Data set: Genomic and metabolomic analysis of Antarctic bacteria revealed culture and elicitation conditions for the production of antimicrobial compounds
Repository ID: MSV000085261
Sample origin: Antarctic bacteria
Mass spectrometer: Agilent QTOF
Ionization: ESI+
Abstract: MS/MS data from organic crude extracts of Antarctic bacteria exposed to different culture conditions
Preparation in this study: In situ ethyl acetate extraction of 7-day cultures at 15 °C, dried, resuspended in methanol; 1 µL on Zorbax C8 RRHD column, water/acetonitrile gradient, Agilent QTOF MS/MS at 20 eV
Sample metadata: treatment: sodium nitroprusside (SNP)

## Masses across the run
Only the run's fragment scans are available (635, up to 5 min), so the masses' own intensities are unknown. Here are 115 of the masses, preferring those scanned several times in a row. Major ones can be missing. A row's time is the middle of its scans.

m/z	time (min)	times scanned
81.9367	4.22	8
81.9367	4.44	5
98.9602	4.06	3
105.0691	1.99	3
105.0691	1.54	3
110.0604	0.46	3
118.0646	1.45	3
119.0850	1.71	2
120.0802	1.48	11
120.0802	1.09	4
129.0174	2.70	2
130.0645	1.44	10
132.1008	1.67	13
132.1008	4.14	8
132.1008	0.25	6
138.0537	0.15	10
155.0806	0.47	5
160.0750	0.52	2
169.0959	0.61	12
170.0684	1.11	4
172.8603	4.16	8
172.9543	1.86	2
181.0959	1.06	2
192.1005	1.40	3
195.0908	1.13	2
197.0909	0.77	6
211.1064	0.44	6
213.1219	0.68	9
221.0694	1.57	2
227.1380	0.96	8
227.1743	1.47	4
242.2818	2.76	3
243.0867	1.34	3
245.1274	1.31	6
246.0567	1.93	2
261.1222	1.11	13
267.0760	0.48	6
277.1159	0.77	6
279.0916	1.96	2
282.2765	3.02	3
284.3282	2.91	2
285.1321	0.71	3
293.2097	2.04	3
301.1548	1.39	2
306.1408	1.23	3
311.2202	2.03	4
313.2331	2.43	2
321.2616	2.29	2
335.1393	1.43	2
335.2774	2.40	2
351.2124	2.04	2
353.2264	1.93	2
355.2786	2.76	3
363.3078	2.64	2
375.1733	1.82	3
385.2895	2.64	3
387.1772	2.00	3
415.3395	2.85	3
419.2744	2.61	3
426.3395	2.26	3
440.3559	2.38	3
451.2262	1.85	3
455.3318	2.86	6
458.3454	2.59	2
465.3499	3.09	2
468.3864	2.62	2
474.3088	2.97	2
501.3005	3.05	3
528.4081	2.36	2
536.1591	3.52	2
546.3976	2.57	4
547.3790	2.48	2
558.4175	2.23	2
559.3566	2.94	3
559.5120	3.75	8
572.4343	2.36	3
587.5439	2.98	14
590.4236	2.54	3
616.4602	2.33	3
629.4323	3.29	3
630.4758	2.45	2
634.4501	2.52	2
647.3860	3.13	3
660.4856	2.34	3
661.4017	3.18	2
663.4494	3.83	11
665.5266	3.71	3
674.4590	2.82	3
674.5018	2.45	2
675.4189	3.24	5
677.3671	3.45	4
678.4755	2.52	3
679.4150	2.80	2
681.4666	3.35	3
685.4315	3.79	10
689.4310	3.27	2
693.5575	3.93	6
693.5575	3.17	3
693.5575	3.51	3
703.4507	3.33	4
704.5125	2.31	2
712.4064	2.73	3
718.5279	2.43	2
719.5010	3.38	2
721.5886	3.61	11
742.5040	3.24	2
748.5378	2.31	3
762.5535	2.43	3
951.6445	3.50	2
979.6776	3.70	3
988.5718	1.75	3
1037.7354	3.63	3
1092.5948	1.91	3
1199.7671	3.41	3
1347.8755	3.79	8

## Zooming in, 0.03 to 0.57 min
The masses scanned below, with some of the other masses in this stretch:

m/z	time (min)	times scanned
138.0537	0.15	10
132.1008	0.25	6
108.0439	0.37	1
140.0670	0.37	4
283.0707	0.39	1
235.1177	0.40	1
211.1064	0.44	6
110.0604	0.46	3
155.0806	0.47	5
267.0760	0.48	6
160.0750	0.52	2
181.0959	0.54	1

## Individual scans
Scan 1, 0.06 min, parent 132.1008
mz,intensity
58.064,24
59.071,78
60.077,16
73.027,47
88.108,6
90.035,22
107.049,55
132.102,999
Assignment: Precursor loses C3H9N to 73.027. Fragments: 73.027 C3H5O2+, 58.064 C3H8N+. Likely formula C6H13NO2 ([M+H]+, ion C6H14NO2+). (p = 0.84)

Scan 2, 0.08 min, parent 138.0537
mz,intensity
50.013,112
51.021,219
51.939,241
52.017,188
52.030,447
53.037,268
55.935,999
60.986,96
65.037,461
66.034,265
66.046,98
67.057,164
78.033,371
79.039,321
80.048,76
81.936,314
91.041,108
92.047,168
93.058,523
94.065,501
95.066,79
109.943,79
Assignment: Precursor loses CO2 to 94.065, C2H4O2 to 78.033. Ion formula C7H8NO2+; adduct and structure open. This scan alone may not settle the call. Some main peaks are unassigned, so the spectrum may be mixed.

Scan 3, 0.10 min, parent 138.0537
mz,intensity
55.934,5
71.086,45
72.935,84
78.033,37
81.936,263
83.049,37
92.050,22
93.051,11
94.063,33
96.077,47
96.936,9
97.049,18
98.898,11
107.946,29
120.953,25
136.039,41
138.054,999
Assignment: Precursor loses CO2 to 94.063, C2H4O2 to 78.033. Ion formula C7H8NO2+; adduct and structure open. This scan alone may not settle the call.

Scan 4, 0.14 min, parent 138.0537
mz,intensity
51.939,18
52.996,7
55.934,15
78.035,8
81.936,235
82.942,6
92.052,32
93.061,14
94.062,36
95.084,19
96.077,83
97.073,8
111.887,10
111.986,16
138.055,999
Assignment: Ion formula C7H8NO2+; adduct and structure open. This scan alone may not settle the call.

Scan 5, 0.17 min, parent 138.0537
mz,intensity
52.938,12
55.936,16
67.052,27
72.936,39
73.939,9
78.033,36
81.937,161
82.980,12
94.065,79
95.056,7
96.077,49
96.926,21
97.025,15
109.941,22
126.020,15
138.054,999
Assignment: Precursor loses CO2 to 94.065, C2H4O2 to 78.033. Ion formula C7H8NO2+; adduct and structure open. This scan alone may not settle the call.

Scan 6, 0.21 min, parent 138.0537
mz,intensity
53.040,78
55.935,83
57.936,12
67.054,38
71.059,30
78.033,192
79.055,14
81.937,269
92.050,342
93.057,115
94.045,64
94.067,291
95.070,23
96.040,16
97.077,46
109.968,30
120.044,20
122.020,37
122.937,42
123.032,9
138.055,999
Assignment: Precursor loses C2H4O2 to 78.033. Assigned ions: 120.044 C7H6NO+, 92.050 C6H6N+, 79.055 C6H7+, 78.033 C5H4N+, 67.054 C5H7+, 53.040 C4H5+. Ion formula C7H8NO2+; adduct and structure open.

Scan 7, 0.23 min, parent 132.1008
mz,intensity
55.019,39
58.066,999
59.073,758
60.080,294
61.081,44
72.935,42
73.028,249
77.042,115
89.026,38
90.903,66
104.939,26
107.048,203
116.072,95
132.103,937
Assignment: Precursor loses C3H9N to 73.028. Peaks explained: 73.028 C3H5O2+, 60.080 C3H10N+, 58.066 C3H8N+. Likely formula C6H13NO2 ([M+H]+, ion C6H14NO2+). (p = 0.90).
Possible structures for C6H13NO2 [M+H]+ (probability):
Beta-alanine betaine, C[N+](C)(C)CCC(=O)[O-] (0.56)
other (0.44)

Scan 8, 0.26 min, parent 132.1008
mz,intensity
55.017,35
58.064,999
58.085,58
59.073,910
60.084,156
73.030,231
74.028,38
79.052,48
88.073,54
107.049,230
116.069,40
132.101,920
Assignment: Assigned product ions: 116.069 C5H10NO2+, 58.064 C3H8N+. Likely formula C6H13NO2 ([M+H]+, ion C6H14NO2+). (p = 0.90).
Possible structures for C6H13NO2 [M+H]+ (probability):
Beta-alanine betaine, C[N+](C)(C)CCC(=O)[O-] (0.55)
other (0.45)

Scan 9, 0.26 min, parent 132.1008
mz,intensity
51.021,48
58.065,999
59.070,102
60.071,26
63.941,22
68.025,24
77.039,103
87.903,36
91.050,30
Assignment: Ion formula C6H14NO2+; adduct and structure open. This scan alone may not settle the call. (p = 0.98).
Possible structures (probability):
Alanine betaine, CC(C(=O)[O-])[N+](C)(C)C as [M+H]+ (0.26)
(2-methoxy-2-oxoethyl)-trimethylazanium, COC(=O)C[N+](C)(C)C as [M]+ (0.05)
Beta-alanine betaine, C[N+](C)(C)CCC(=O)[O-] as [M+H]+ (0.04)
(3-hydroxy-2-oxopropyl)-trimethylazanium, C[N+](C)(C)CC(=O)CO as [M]+ (0.03)
other (0.62)

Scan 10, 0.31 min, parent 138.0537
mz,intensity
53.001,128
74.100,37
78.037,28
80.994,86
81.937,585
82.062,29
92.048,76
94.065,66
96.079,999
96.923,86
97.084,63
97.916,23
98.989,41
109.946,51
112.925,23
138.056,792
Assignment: Ion formula C7H8NO2+; adduct and structure open. This scan alone may not settle the call. Some main peaks are unassigned, so the spectrum may be mixed.

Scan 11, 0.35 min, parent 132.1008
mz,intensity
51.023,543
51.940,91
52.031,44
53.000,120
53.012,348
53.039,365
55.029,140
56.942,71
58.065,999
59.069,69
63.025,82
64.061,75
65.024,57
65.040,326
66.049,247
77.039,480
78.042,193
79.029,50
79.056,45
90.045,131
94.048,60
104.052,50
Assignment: Ion formula C6H14NO2+; adduct and structure open. This scan alone may not settle the call. (p = 0.98).
Possible structures (probability):
(3-hydroxy-2-oxopropyl)-trimethylazanium, C[N+](C)(C)CC(=O)CO as [M]+ (0.04)
Alanine betaine, CC(C(=O)[O-])[N+](C)(C)C as [M]+ (0.04)
(2-methoxy-2-oxoethyl)-trimethylazanium, COC(=O)C[N+](C)(C)C as [M]+ (0.03)
other (0.89)

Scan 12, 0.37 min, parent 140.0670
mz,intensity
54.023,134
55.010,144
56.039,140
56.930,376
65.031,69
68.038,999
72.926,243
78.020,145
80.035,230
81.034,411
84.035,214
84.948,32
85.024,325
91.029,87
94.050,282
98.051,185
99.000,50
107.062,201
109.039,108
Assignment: Ion formula probably C5H11NNaO2+. This scan alone may not settle the call. Some main peaks are unassigned, so the spectrum may be mixed.

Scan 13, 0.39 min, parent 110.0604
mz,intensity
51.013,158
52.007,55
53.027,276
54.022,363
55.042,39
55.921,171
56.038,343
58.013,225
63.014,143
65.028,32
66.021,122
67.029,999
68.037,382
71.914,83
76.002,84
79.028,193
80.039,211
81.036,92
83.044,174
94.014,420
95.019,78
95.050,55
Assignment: Ion formula C6H8NO+; adduct and structure open. This scan alone may not settle the call. Some main peaks are unassigned, so the spectrum may be mixed.

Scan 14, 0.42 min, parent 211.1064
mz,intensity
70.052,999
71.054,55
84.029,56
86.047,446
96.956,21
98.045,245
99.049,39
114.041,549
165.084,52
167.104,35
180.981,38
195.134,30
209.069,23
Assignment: Ion formula probably C10H15N2O3+. This scan alone may not settle the call. (p = 0.73).
Possible structures for C10H14N2O3 [M+H]+ (probability):
CC(=O)NCc1c(CO)cnc(C)c1O (0.33)
other (0.67)

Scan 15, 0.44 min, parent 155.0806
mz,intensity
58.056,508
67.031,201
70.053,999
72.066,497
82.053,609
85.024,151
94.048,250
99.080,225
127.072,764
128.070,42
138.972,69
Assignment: Fragment formulas: 128.070 C6H10NO2+, 99.080 C6H11O+. Ion formula probably C7H11N2O2+.

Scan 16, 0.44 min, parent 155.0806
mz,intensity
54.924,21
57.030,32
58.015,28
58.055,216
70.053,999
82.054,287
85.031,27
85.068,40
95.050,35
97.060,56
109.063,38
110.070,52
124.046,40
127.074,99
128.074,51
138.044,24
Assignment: Ion formula probably C7H11N2O2+. This scan alone may not settle the call. (p = 0.77)

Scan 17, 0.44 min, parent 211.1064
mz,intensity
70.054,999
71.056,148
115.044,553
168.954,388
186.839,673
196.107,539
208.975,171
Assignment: Ion formula probably C10H15N2O3+. This scan alone may not settle the call.

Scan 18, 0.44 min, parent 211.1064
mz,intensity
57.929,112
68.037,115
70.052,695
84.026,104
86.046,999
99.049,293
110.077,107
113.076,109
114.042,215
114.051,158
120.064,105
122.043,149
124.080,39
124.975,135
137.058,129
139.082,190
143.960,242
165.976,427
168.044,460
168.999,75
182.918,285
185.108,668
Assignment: Ion formula C10H15N2O3+; adduct and structure open. This scan alone may not settle the call.

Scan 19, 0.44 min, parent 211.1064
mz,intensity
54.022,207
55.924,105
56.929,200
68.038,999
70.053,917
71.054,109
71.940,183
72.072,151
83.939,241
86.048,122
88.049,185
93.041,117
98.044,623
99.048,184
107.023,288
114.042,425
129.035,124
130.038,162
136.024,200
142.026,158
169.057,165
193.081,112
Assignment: Ion formula probably C10H15N2O3+. This scan alone may not settle the call. Some main peaks are unassigned, so the spectrum may be mixed.

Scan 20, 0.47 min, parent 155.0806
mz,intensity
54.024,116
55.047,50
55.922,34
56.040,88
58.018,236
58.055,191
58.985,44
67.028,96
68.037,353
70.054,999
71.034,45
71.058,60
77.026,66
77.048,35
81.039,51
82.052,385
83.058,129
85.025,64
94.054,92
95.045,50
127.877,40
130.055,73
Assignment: Ion formula probably C7H11N2O2+. Some main peaks are unassigned, so the spectrum may be mixed.

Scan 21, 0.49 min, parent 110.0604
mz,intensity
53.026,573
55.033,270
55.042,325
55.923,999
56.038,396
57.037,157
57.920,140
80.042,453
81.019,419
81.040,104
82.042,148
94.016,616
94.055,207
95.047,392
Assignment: Ion formula probably C6H8NO+. This scan alone may not settle the call. Some main peaks are unassigned, so the spectrum may be mixed.

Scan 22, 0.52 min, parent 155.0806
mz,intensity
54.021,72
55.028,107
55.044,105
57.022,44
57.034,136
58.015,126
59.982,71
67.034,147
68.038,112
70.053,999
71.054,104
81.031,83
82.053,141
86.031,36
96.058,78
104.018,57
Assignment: Fragments: 57.034 C3H5O+, 55.028 C2H3N2+. Likely formula C7H10N2O2 ([M+H]+, ion C7H11N2O2+). (p = 0.72)

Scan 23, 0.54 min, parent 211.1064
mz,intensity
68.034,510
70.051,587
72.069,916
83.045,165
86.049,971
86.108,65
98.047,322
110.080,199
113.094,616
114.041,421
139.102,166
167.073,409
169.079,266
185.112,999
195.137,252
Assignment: Ion formula probably C10H15N2O3+. This scan alone may not settle the call.

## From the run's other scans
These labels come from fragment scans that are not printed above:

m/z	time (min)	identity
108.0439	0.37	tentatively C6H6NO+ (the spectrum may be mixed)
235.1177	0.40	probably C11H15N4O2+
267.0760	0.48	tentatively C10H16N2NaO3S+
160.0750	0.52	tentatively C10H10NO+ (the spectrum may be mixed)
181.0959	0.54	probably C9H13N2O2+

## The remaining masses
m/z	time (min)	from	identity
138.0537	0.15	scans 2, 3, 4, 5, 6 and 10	probably C7H8NO2+ (the spectrum may be mixed)
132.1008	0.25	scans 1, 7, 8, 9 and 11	probably C6H13NO2 [M+H]+
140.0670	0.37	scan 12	tentatively C5H11NNaO2+ (the spectrum may be mixed)
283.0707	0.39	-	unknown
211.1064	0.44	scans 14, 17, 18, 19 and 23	tentatively C10H15N2O3+
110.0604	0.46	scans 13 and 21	probably C6H8NO+ (the spectrum may be mixed)
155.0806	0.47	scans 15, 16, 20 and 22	probably C7H10N2O2 [M+H]+